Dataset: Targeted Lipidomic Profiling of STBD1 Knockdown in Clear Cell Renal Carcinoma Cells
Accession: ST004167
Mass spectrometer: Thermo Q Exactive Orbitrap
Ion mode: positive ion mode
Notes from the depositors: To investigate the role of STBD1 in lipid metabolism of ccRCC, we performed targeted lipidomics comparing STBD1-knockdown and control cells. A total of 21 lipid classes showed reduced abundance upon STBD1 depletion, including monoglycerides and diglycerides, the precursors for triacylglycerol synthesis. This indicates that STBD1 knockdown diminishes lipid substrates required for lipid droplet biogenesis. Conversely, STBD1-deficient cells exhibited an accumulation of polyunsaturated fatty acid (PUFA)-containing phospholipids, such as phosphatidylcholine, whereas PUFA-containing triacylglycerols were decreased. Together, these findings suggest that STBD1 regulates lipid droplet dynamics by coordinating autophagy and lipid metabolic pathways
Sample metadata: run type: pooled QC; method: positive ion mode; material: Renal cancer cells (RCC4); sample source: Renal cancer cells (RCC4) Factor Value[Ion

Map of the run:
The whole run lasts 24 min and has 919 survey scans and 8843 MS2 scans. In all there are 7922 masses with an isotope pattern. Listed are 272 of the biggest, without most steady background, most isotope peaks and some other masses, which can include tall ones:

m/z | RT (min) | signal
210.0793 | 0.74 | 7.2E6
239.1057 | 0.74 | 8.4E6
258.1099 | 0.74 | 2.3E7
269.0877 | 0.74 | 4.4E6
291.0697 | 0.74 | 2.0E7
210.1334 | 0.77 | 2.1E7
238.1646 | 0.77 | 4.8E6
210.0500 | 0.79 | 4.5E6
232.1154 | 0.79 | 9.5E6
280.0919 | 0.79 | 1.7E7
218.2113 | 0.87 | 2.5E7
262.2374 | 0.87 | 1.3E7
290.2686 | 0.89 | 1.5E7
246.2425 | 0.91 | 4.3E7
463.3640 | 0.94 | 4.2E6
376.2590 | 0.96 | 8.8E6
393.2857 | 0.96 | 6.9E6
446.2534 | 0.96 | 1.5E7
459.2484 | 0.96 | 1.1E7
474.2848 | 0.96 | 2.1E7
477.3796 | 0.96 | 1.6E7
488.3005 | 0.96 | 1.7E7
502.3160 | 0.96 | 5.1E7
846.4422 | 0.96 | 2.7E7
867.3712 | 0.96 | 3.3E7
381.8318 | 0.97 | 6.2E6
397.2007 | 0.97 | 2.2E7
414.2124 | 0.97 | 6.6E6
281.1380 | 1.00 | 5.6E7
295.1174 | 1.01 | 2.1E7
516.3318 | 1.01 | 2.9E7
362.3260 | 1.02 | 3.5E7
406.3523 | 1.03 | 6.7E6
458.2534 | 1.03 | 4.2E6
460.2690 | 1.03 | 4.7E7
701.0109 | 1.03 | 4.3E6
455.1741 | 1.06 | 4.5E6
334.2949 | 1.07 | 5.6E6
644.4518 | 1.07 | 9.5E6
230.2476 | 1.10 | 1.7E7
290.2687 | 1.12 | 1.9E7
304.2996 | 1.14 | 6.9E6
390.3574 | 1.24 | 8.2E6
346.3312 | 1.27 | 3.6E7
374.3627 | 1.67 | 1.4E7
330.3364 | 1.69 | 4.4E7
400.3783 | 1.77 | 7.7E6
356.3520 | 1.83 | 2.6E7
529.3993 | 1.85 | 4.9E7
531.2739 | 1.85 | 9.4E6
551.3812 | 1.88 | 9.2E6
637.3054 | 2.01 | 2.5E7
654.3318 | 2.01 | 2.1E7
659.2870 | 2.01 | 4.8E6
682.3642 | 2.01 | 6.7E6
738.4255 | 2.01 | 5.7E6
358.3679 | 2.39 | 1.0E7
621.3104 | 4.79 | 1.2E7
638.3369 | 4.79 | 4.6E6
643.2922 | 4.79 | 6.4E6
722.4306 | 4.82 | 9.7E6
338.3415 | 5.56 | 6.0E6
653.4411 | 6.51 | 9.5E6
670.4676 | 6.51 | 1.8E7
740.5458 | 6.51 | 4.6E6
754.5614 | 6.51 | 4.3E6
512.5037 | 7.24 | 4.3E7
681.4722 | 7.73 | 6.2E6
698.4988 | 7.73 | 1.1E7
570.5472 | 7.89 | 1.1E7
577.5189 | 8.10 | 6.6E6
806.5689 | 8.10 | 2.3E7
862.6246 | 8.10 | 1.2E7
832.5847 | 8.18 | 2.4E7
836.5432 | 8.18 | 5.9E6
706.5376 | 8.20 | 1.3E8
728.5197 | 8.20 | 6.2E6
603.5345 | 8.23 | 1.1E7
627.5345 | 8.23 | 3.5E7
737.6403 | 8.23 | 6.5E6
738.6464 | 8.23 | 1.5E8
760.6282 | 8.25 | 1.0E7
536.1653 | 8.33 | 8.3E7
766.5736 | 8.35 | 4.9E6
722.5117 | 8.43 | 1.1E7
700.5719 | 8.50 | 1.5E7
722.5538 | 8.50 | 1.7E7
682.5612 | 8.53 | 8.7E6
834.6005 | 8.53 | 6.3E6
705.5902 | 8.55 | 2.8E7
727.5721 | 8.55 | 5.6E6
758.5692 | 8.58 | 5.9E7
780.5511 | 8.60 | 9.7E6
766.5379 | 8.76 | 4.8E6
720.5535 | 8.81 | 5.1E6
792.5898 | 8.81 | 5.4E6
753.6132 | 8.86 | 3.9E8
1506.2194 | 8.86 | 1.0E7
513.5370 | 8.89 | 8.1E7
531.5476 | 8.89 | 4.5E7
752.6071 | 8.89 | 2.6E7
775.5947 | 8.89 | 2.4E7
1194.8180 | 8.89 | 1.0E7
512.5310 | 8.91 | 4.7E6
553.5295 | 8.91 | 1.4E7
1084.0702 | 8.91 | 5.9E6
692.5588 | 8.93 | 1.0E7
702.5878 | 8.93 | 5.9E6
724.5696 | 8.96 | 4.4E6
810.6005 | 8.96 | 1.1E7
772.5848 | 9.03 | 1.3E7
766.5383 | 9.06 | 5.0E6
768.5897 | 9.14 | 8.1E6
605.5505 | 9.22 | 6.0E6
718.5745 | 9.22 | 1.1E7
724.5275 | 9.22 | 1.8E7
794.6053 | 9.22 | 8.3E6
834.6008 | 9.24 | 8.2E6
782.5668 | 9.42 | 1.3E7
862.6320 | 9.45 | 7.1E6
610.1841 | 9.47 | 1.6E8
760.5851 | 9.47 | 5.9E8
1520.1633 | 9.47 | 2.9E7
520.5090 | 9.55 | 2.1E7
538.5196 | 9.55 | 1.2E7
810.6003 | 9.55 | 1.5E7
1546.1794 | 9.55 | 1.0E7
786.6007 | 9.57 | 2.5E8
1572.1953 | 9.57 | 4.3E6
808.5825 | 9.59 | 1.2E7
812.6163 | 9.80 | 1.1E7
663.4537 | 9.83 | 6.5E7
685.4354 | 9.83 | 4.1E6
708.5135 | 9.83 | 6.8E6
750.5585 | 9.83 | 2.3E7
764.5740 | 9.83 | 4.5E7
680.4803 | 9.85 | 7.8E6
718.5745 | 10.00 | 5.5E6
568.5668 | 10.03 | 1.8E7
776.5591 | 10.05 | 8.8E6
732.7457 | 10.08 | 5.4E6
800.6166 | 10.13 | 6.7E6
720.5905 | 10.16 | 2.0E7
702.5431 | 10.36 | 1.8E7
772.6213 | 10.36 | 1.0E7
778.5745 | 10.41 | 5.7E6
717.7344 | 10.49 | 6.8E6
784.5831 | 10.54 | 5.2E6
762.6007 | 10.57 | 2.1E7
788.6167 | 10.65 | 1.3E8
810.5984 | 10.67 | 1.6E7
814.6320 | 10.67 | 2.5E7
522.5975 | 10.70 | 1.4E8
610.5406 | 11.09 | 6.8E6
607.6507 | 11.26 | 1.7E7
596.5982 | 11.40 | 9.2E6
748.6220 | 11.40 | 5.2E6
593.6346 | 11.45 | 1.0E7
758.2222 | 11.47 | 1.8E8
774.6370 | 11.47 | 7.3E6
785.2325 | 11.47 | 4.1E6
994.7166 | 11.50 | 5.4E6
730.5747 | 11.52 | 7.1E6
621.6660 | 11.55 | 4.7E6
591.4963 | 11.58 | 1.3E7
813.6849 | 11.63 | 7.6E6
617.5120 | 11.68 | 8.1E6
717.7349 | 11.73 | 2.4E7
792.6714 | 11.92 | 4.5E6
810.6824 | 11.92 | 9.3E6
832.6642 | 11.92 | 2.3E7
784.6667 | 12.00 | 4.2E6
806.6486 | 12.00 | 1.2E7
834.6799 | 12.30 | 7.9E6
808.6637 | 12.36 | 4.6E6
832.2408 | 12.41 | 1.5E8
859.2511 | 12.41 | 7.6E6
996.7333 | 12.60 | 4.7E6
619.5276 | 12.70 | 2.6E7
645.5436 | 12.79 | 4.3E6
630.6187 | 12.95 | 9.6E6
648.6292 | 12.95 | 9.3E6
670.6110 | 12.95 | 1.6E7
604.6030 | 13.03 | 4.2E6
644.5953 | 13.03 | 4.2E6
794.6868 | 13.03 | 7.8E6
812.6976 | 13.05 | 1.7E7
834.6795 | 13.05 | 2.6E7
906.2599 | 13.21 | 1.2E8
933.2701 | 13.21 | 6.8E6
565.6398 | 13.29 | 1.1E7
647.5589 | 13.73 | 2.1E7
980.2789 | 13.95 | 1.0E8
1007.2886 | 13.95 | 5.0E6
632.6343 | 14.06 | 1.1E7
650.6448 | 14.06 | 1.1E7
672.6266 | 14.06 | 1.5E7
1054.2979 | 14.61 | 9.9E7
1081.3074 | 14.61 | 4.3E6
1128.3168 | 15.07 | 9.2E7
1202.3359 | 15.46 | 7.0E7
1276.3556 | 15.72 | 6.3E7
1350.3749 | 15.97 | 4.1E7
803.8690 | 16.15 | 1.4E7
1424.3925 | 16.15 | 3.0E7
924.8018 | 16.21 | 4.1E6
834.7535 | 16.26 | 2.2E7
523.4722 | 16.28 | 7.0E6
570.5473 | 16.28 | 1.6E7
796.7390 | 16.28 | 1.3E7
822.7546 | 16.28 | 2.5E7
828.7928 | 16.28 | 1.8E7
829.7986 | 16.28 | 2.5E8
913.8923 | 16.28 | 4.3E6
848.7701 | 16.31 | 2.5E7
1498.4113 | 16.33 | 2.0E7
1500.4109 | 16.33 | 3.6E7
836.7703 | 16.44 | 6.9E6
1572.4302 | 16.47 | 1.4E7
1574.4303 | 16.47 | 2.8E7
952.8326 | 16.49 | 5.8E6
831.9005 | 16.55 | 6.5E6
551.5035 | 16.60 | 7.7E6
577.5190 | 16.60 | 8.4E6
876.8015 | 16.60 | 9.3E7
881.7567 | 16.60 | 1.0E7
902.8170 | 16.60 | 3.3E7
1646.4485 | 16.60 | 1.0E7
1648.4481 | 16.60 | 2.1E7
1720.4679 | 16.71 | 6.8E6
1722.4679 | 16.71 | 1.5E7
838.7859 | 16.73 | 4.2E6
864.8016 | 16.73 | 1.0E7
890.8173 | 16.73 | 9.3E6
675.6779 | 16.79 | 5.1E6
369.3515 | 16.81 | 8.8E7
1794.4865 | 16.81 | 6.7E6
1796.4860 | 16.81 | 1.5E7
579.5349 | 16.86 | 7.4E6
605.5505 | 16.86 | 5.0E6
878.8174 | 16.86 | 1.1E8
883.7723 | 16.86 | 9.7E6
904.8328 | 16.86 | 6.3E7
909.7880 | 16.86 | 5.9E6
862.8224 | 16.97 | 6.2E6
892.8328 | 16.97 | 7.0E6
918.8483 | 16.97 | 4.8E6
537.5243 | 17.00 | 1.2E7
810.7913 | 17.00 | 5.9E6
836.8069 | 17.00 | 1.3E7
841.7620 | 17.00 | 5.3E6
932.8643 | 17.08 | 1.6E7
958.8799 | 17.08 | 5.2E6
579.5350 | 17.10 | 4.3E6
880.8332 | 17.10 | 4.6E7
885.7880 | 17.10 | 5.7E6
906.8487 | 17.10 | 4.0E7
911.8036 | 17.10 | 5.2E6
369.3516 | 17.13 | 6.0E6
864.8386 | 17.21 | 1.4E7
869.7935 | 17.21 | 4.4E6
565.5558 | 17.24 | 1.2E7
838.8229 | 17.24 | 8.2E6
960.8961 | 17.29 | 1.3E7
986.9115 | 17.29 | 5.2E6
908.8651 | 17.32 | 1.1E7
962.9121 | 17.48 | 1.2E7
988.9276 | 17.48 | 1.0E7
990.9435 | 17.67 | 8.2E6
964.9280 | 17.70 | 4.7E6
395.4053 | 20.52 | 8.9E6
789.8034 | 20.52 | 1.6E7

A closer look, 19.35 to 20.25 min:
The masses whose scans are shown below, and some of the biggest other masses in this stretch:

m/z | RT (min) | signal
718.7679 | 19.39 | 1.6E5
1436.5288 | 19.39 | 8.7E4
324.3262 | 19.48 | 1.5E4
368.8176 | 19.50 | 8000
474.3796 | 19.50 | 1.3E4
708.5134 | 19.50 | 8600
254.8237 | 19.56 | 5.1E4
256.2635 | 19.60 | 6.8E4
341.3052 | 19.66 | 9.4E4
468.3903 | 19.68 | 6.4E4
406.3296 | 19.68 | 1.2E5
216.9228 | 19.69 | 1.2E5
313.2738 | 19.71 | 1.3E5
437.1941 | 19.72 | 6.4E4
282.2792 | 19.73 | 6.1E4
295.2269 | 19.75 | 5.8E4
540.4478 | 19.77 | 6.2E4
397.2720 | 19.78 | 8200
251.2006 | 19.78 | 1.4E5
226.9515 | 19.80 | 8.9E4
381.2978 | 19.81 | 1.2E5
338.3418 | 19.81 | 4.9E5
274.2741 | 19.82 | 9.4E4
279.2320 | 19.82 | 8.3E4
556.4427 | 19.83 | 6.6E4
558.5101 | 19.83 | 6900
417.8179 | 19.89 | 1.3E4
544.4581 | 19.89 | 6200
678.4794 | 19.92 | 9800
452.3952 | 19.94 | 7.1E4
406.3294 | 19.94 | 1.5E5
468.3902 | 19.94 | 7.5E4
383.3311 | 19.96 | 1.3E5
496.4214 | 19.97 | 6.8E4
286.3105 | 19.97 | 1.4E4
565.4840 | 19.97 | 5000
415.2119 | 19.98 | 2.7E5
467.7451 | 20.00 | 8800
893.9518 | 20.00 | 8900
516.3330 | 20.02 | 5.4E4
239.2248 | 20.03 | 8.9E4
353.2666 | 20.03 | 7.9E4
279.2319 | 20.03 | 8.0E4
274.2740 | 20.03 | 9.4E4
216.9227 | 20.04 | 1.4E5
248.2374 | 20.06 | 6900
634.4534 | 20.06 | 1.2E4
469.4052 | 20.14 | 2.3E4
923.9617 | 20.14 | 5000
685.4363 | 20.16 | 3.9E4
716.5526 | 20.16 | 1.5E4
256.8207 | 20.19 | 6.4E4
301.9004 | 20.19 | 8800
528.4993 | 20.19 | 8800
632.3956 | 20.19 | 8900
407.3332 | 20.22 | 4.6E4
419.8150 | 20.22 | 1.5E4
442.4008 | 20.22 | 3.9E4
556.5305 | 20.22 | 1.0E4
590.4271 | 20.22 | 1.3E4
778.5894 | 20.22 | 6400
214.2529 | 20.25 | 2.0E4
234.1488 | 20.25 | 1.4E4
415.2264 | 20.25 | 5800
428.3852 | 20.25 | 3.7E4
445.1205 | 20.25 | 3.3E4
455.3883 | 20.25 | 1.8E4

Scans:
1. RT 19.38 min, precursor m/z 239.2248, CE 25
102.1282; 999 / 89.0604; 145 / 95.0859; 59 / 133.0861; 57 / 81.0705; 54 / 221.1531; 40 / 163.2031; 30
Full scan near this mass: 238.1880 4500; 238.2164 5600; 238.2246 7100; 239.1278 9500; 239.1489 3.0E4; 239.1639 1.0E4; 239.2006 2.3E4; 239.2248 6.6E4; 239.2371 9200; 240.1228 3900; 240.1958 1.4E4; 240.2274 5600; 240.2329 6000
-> Fragments with one fitting formula: 102.1282 C6H16N+. The spectrum may be mixed.

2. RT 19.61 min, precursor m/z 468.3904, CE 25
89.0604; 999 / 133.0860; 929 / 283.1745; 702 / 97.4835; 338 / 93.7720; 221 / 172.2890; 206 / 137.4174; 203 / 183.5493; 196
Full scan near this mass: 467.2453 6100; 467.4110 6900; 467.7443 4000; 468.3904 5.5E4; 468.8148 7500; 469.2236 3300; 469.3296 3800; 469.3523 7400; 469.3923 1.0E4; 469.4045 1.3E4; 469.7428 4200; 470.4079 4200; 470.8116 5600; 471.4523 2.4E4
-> Likely formula C24H50O7 ([M+NH4]+, ion C24H54NO7+). Confidence 0.77. Likely class: Organooxygen compounds.
Chance of each structure for C24H50O7 [M+NH4]+: 14% Hexaethylene glycol monododecyl ether, CCCCCCCCCCCCOCCOCCOCCOCCOCCOCCO | 10% CCCCCCCCCCC(C)OCCOCCOCCOCCOCCOCCO (in silico) | 5% CC(C)CC(C)CC(CC(C)C)OCCOCCOCCOCCOCCOCCO | 71% none of these

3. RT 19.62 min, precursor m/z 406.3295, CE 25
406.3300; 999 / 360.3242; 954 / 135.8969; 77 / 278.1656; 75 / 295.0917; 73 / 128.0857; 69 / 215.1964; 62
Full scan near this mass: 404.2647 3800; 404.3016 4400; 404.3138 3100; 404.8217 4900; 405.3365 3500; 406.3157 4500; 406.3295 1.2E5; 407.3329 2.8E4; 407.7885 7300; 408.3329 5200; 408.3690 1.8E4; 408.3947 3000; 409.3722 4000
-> Tentative composition C23H45NNaO3+. A better scan would help confirm this. Confidence 0.90.
Fragment ions: 360.3242 = C22H43NNaO+ (CH2O2 lost) | 406.3300 = C23H45NNaO3+ (precursor)
Chance of each structure for C23H45NO3 [M+Na]+: 17% Serinolamide A, CCCCCCCCCCCCCC=CCCC(=O)N(C)C(CO)COC | 3% 11-(dodecanoylamino)undecanoic acid, CCCCCCCCCCCC(=O)NCCCCCCCCCCC(=O)O | 80% none of these

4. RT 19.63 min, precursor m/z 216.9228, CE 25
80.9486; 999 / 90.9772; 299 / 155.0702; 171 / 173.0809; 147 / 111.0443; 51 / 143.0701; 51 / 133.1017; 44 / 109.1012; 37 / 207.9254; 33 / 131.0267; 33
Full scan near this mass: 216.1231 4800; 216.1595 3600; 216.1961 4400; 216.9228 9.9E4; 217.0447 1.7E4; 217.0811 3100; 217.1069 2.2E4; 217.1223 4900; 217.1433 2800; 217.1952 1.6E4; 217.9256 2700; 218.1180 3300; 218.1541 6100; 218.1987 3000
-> Probably not a sample metabolite as such: salt cluster ion, C2H2O4ClNa4+. Confidence 0.97.

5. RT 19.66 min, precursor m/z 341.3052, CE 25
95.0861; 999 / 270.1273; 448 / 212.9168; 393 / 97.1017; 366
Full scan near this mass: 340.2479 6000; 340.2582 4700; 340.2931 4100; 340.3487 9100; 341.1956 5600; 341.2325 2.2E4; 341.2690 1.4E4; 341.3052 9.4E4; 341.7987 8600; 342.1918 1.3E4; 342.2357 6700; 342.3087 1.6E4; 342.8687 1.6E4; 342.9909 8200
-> Tentative composition C21H41O3+. Confidence 0.90.
Fragment ions: 95.0861 = C7H11+ | 97.1017 = C7H13+
Chance of each structure for C21H40O3 [M+H]+: 7% Glycidyl stearate, CCCCCCCCCCCCCCCCCC(=O)OCC1CO1 | 4% methyl 14-oxoicosanoate, CCCCCCC(=O)CCCCCCCCCCCCC(=O)OC | 89% none of these

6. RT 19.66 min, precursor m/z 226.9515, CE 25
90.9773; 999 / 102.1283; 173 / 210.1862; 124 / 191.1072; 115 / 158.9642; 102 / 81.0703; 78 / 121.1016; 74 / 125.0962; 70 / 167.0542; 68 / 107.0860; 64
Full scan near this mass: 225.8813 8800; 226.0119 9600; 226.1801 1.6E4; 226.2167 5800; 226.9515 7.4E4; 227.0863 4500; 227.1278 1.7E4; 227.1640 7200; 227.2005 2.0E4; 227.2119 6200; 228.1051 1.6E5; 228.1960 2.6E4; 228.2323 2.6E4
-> Reads as salt cluster ion. Confidence 0.97.

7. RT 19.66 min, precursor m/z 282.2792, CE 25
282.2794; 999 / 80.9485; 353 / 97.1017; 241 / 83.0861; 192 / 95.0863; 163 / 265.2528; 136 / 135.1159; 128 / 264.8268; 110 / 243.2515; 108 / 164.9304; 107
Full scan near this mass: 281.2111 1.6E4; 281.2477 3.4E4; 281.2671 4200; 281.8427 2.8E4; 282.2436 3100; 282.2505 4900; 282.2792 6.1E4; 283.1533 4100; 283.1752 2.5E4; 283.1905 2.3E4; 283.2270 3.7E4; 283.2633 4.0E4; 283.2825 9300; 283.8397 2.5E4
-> Ion formula C18H36NO+; adduct and structure open.

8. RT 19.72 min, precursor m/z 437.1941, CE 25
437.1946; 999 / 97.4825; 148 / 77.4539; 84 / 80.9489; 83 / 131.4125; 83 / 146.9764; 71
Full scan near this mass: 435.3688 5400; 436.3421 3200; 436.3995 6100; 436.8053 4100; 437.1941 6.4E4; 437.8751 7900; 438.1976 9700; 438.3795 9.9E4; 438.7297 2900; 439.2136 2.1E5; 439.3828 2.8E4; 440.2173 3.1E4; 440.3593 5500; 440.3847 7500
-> Tentative composition C24H30NaO6+. This ion alone may not settle the call.

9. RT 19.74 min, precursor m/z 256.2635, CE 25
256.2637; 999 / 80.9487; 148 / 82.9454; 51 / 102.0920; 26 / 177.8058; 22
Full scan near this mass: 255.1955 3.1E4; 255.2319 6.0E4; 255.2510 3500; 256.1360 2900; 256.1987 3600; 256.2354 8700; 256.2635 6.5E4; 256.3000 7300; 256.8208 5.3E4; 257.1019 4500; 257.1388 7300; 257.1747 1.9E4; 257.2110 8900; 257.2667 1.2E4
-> Ion formula C16H34NO+; adduct and structure open. This ion alone may not settle the call.

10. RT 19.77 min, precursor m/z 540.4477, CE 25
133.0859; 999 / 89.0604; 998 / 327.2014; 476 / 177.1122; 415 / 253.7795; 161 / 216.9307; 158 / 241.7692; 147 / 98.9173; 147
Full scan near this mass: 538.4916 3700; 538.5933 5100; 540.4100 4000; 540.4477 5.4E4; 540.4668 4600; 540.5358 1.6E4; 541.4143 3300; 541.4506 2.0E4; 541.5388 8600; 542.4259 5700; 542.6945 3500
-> Tentatively CCCCCCCCCCCCCCOCCOCCOCCOCCOCCOCCOCCO or a related isomer (C28H58O8, [M+NH4]+). Confidence 0.59.

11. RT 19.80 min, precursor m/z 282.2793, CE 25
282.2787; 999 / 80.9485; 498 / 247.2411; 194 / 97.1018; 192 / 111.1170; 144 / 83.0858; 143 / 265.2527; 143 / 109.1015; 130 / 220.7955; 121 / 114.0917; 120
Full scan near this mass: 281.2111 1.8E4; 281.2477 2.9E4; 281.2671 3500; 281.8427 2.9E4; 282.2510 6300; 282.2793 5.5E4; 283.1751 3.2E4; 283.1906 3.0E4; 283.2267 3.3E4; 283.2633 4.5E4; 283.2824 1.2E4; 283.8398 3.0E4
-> Ion formula C18H36NO+; adduct and structure open.

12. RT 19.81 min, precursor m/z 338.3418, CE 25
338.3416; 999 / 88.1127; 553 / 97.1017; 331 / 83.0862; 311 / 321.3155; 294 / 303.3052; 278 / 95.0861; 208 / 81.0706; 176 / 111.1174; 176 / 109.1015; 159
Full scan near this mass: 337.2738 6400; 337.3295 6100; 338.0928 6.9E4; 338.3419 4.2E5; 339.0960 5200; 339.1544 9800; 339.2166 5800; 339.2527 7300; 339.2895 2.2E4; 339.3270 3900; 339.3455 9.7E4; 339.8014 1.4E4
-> Likely formula C22H43NO ([M+H]+, ion C22H44NO+). Confidence 0.96.
Fragment ions: 81.0706 = C6H9+ | 83.0862 = C6H11+ | 88.1127 = C5H14N+ | 95.0861 = C7H11+ | 97.1017 = C7H13+ | 109.1015 = C8H13+ | 111.1174 = C8H15+ | 303.3052 = C22H39+ (H2O + NH3 lost) | 321.3155 = C22H41O+ (NH3 lost) | 338.3416 = C22H44NO+ (precursor)

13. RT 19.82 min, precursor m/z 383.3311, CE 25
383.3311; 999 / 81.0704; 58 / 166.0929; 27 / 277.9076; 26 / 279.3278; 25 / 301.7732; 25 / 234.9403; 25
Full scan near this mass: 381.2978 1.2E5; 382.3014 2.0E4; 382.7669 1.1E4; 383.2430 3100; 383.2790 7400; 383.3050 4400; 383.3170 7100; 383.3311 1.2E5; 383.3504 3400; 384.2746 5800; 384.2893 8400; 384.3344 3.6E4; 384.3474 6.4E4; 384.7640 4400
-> Ion formula C27H43O+; adduct and structure open. A better scan would help confirm this.

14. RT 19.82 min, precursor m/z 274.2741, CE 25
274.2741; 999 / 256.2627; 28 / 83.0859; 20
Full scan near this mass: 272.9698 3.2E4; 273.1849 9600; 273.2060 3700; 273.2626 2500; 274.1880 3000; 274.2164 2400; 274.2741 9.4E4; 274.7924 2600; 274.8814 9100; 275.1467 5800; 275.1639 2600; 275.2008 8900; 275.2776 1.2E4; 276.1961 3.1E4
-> Ion formula C16H36NO2+; adduct and structure open. A better scan would help confirm this.

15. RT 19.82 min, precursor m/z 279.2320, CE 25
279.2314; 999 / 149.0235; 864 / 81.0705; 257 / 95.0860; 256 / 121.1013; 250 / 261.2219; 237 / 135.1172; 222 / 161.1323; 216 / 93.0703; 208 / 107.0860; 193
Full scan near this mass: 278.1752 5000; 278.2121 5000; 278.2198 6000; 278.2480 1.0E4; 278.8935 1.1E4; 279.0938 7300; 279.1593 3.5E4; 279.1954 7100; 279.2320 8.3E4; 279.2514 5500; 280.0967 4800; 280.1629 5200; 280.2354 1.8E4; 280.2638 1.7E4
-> Ion formula C18H31O2+; adduct and structure open. Confidence 0.98.
Fragment ions: 81.0705 = C6H9+ | 93.0703 = C7H9+ | 95.0860 = C7H11+ | 107.0860 = C8H11+ | 121.1013 = C9H13+ | 135.1172 = C10H15+ | 161.1323 = C12H17+ | 261.2219 = C18H29O+ (H2O lost) | 279.2314 = C18H31O2+ (precursor)

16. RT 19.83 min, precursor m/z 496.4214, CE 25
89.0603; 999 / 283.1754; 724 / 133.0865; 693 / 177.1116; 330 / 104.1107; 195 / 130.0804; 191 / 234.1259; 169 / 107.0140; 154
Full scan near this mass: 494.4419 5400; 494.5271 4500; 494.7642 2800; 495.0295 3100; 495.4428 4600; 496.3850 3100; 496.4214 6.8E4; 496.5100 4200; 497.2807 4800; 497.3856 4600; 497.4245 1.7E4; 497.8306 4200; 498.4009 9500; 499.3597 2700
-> Likely formula C26H54O7 ([M+NH4]+, ion C26H58NO7+). Confidence 0.89.
Fragment ions: 283.1754 = C12H27O7+

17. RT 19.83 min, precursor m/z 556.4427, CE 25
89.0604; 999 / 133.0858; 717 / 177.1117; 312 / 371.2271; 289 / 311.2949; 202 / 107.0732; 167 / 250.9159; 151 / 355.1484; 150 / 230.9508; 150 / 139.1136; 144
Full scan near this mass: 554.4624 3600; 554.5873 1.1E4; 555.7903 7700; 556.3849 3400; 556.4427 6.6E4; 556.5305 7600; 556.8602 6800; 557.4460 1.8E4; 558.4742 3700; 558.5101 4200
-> Tentatively Octaethylene glycol monododecyl ether, CCCCCCCCCCCCOCCOCCOCCOCCOCCOCCOCCOCCO or a related isomer (C28H58O9, [M+NH4]+). Confidence 0.66. Likely class: Organooxygen compounds. A better scan would help confirm this.
Fragment ions: 89.0604 = C4H9O2+ | 133.0858 = C6H13O3+

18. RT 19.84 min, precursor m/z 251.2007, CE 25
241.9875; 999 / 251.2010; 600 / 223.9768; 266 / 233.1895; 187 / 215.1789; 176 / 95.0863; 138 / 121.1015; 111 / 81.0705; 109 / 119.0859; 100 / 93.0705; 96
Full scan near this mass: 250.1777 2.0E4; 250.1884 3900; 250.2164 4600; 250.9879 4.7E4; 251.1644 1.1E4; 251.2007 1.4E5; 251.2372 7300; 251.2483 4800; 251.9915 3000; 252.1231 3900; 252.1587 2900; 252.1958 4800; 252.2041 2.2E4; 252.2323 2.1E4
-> Ion formula C16H27O2+; adduct and structure open.

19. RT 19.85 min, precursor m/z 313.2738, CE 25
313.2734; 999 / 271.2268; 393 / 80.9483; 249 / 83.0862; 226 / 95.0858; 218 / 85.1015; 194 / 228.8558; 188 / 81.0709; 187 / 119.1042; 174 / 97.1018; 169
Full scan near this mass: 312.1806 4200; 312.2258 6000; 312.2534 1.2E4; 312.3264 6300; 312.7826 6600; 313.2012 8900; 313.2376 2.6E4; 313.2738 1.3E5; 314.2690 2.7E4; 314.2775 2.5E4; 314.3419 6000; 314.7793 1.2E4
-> Ion formula C19H37O3+; adduct and structure open.

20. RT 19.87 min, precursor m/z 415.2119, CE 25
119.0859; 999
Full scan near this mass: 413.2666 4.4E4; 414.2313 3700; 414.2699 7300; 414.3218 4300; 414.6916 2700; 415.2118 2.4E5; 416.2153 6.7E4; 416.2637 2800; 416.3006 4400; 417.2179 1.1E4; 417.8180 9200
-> Tentative composition C24H31O6+. Confidence 0.79.
Fragment ions: 119.0859 = C9H11+
Chance of each structure: 27% Schizandrin, COc1cc2c(c(OC)c1OC)-c1c(cc(OC)c(OC)c1OC)CC(C)(O)C(C)C2 as [M+H-H2O]+ | 3% Dimethyldibenzylidene sorbitol, Cc1ccc(C2OC3COC(c4ccc(C)c(C)c4)OC3C(C(O)CO)O2)cc1C as [M+H]+ | 3% CCc1ccc(C2OC3COC(c4ccc(CC)cc4)OC3C(C(O)CO)O2)cc1 as [M+H]+ | 67% none of these

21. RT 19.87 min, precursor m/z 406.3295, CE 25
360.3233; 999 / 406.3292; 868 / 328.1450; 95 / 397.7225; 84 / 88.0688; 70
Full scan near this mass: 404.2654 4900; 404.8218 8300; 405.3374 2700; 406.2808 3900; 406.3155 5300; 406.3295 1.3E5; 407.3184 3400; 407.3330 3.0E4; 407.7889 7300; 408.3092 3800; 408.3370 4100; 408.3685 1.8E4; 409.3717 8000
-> Tentative composition C23H45NNaO3+. A better scan would help confirm this.

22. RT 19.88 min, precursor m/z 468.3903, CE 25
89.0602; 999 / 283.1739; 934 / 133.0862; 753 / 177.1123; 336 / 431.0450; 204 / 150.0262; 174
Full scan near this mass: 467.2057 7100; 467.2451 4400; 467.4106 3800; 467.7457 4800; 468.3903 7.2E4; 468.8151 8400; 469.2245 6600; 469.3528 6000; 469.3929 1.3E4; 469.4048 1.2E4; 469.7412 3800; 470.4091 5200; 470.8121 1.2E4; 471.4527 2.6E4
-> Likely formula C24H50O7 ([M+NH4]+, ion C24H54NO7+). Confidence 0.88.
Chance of each structure for C24H50O7 [M+NH4]+: 15% Hexaethylene glycol monododecyl ether, CCCCCCCCCCCCOCCOCCOCCOCCOCCOCCO | 5% CCCCCCCCCCC(C)OCCOCCOCCOCCOCCOCCO (in silico) | 4% CCCCCCCC(CCCC)OCCOCCOCCOCCOCCOCCO | 76% none of these

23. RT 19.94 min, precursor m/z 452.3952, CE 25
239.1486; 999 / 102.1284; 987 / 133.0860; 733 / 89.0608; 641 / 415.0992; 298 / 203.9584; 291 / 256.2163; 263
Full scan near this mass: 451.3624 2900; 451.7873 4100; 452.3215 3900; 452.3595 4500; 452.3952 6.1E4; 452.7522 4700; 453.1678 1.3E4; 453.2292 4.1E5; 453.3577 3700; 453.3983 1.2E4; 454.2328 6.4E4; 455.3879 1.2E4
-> Tentative composition C24H54NO6+. Confidence 0.85.

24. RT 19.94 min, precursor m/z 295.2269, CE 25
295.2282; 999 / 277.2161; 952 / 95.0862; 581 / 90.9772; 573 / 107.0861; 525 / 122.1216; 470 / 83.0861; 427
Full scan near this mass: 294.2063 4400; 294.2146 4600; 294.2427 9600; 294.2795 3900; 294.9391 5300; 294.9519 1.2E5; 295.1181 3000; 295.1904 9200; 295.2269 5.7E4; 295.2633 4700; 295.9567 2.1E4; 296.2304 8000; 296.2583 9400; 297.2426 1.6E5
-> Ion formula C18H31O3+; adduct and structure open. The spectrum may be mixed.

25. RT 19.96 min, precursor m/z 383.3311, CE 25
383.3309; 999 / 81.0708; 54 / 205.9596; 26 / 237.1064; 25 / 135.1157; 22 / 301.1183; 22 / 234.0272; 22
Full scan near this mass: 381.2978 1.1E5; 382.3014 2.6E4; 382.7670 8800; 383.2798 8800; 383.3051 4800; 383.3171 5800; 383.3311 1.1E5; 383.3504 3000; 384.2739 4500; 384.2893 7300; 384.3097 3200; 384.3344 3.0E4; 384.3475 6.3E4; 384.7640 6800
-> Tentative composition C27H43O+.

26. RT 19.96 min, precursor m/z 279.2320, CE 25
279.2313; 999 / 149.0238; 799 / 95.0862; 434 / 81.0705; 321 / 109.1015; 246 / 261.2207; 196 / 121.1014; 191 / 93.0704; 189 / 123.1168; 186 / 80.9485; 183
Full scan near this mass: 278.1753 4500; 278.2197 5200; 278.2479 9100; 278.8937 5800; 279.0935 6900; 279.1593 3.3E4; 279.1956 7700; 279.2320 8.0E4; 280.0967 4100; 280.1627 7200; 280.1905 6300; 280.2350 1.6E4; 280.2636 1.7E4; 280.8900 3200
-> Fragments with one fitting formula: 121.1014 C9H13+, 109.1015 C8H13+, 95.0862 C7H11+, 93.0704 C7H9+, 81.0705 C6H9+.

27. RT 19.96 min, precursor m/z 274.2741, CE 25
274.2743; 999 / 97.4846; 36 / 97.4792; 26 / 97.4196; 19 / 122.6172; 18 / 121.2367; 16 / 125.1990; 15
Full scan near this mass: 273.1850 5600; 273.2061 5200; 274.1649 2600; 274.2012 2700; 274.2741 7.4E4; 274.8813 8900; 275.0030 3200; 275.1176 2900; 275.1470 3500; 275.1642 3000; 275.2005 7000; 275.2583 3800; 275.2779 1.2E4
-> Tentative composition C16H36NO2+. A better scan would help confirm this.

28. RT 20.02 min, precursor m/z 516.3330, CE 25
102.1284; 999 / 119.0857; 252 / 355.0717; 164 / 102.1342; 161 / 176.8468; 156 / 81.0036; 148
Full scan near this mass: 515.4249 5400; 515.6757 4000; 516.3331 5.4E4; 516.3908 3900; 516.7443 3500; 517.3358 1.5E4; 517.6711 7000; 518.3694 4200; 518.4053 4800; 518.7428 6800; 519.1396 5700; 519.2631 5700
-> Fragments with one fitting formula: 119.0857 C9H11+, 102.1284 C6H16N+. Candidate ion formulas, none certain: C30H46NO6+ 0.18.

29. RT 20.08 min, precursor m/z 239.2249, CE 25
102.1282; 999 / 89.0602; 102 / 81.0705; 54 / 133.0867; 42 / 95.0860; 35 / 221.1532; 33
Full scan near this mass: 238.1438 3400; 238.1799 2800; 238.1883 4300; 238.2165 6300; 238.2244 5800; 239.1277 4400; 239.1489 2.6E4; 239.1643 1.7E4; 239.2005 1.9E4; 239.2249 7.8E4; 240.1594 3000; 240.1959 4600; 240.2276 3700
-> Fragments with one fitting formula: 102.1282 C6H16N+.

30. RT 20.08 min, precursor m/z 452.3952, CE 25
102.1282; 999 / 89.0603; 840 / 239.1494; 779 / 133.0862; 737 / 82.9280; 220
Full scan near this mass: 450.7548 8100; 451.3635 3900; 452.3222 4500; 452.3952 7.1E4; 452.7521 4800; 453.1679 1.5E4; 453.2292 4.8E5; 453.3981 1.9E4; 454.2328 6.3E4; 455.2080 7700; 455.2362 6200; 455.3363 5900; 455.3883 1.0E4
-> Tentative composition C24H54NO6+. Confidence 0.85.
Fragment ions: 239.1494 = C10H23O6+

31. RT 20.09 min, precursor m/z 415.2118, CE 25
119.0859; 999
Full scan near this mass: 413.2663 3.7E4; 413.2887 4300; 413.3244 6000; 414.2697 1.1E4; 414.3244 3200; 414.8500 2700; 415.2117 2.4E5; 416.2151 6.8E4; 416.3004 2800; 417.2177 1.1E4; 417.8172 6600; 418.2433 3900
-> Tentative composition C24H31O6+. Confidence 0.67.
Fragment ions: 119.0859 = C9H11+
Chance of each structure for C24H30O6 [M+H]+: 10% CCc1ccc(C2OC3COC(c4ccc(CC)cc4)OC3C(C(O)CO)O2)cc1 | 4% Dimethyldibenzylidene sorbitol, Cc1ccc(C2OC3COC(c4ccc(C)c(C)c4)OC3C(C(O)CO)O2)cc1C | 86% none of these

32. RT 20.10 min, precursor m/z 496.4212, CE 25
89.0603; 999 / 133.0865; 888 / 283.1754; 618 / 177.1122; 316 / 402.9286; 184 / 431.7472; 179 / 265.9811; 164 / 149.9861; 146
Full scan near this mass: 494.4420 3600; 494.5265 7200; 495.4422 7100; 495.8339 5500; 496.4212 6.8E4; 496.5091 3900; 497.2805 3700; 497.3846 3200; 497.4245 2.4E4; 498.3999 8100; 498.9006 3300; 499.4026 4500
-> Likely formula C26H54O7 ([M+NH4]+, ion C26H58NO7+). Confidence 0.89.

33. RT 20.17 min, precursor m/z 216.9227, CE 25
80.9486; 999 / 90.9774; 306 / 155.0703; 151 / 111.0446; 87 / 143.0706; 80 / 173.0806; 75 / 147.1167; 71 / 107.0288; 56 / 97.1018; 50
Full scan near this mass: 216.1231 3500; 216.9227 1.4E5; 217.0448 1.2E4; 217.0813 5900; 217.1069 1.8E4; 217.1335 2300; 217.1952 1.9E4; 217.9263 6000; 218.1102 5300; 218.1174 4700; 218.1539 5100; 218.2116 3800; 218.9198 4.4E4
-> Probably not a sample metabolite as such: salt cluster ion, C2H2O4ClNa4+. Confidence 0.97.

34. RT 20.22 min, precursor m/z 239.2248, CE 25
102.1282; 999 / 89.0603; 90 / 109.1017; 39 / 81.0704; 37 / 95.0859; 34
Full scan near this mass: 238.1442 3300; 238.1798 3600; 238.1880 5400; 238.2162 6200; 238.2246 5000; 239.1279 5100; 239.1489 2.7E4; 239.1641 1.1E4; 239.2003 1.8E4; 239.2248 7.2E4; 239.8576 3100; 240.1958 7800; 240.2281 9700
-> Fragments with one fitting formula: 102.1282 C6H16N+.

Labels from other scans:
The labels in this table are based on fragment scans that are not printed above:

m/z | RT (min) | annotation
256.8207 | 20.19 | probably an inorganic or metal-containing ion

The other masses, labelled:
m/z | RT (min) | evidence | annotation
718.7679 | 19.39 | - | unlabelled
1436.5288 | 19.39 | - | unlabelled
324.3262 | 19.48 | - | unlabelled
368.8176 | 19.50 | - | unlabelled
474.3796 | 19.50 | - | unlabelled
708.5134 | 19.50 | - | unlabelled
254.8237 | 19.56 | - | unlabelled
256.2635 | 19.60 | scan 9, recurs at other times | probably C16H34NO+ (perhaps background, or a peak's tail)
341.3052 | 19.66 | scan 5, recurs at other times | tentatively C21H41O3+ (perhaps background, or a peak's tail)
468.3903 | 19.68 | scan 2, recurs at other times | probably C24H50O7 [M+NH4]+ (perhaps background, or a peak's tail)
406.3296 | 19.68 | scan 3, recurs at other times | tentatively C23H45NNaO3+ (perhaps background, or a peak's tail)
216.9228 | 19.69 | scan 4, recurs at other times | probably a salt cluster ion (perhaps background, or a peak's tail)
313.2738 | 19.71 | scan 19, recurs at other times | probably C19H37O3+ (perhaps background, or a peak's tail)
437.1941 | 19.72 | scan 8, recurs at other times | tentatively C24H30NaO6+ (perhaps background, or a peak's tail)
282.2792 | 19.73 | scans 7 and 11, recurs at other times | probably C18H36NO+ (perhaps background, or a peak's tail)
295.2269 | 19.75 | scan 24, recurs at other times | probably C18H31O3+ (the spectrum may be mixed) (perhaps background, or a peak's tail)
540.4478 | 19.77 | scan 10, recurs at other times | tentatively CCCCCCCCCCCCCCOCCOCCOCCOCCOCCOCCOCCO or an isomer, C28H58O8 [M+NH4]+, usually a lab contaminant (perhaps background, or a peak's tail)
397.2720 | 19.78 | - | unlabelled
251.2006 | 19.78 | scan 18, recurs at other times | probably C16H27O2+ (perhaps background, or a peak's tail)
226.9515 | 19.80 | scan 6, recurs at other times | probably a salt cluster ion (perhaps background, or a peak's tail)
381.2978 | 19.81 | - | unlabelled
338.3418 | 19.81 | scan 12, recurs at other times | probably C22H43NO [M+H]+ (perhaps background, or a peak's tail)
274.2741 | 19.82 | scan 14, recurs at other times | probably C16H36NO2+ (perhaps background, or a peak's tail)
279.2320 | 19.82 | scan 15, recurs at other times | C18H31O2+ (perhaps background, or a peak's tail)
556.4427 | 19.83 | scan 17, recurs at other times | tentatively Octaethylene glycol monododecyl ether or an isomer, C28H58O9 [M+NH4]+, usually a lab contaminant (perhaps background, or a peak's tail)
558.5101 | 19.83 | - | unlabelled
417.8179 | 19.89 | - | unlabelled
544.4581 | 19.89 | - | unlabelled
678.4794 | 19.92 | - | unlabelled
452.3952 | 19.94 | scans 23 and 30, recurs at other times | tentatively C24H54NO6+ (perhaps background, or a peak's tail)
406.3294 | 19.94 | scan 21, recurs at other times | tentatively C23H45NNaO3+ (perhaps background, or a peak's tail)
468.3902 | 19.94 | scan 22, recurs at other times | probably C24H50O7 [M+NH4]+ (perhaps background, or a peak's tail)
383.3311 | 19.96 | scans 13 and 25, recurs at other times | probably C27H43O+ (perhaps background, or a peak's tail)
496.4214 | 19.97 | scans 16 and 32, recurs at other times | probably C26H54O7 [M+NH4]+ (perhaps background, or a peak's tail)
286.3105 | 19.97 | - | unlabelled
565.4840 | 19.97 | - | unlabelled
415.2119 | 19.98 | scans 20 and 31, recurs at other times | tentatively C24H31O6+ (perhaps background, or a peak's tail)
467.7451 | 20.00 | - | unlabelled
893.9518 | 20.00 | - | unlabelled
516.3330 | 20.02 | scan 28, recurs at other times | unlabelled (perhaps background, or a peak's tail)
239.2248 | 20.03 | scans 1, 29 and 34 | unlabelled
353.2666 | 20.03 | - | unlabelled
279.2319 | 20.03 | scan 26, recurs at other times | unlabelled (perhaps background, or a peak's tail)
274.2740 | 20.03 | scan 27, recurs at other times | tentatively C16H36NO2+ (perhaps background, or a peak's tail)
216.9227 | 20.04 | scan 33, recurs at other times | probably a salt cluster ion (perhaps background, or a peak's tail)
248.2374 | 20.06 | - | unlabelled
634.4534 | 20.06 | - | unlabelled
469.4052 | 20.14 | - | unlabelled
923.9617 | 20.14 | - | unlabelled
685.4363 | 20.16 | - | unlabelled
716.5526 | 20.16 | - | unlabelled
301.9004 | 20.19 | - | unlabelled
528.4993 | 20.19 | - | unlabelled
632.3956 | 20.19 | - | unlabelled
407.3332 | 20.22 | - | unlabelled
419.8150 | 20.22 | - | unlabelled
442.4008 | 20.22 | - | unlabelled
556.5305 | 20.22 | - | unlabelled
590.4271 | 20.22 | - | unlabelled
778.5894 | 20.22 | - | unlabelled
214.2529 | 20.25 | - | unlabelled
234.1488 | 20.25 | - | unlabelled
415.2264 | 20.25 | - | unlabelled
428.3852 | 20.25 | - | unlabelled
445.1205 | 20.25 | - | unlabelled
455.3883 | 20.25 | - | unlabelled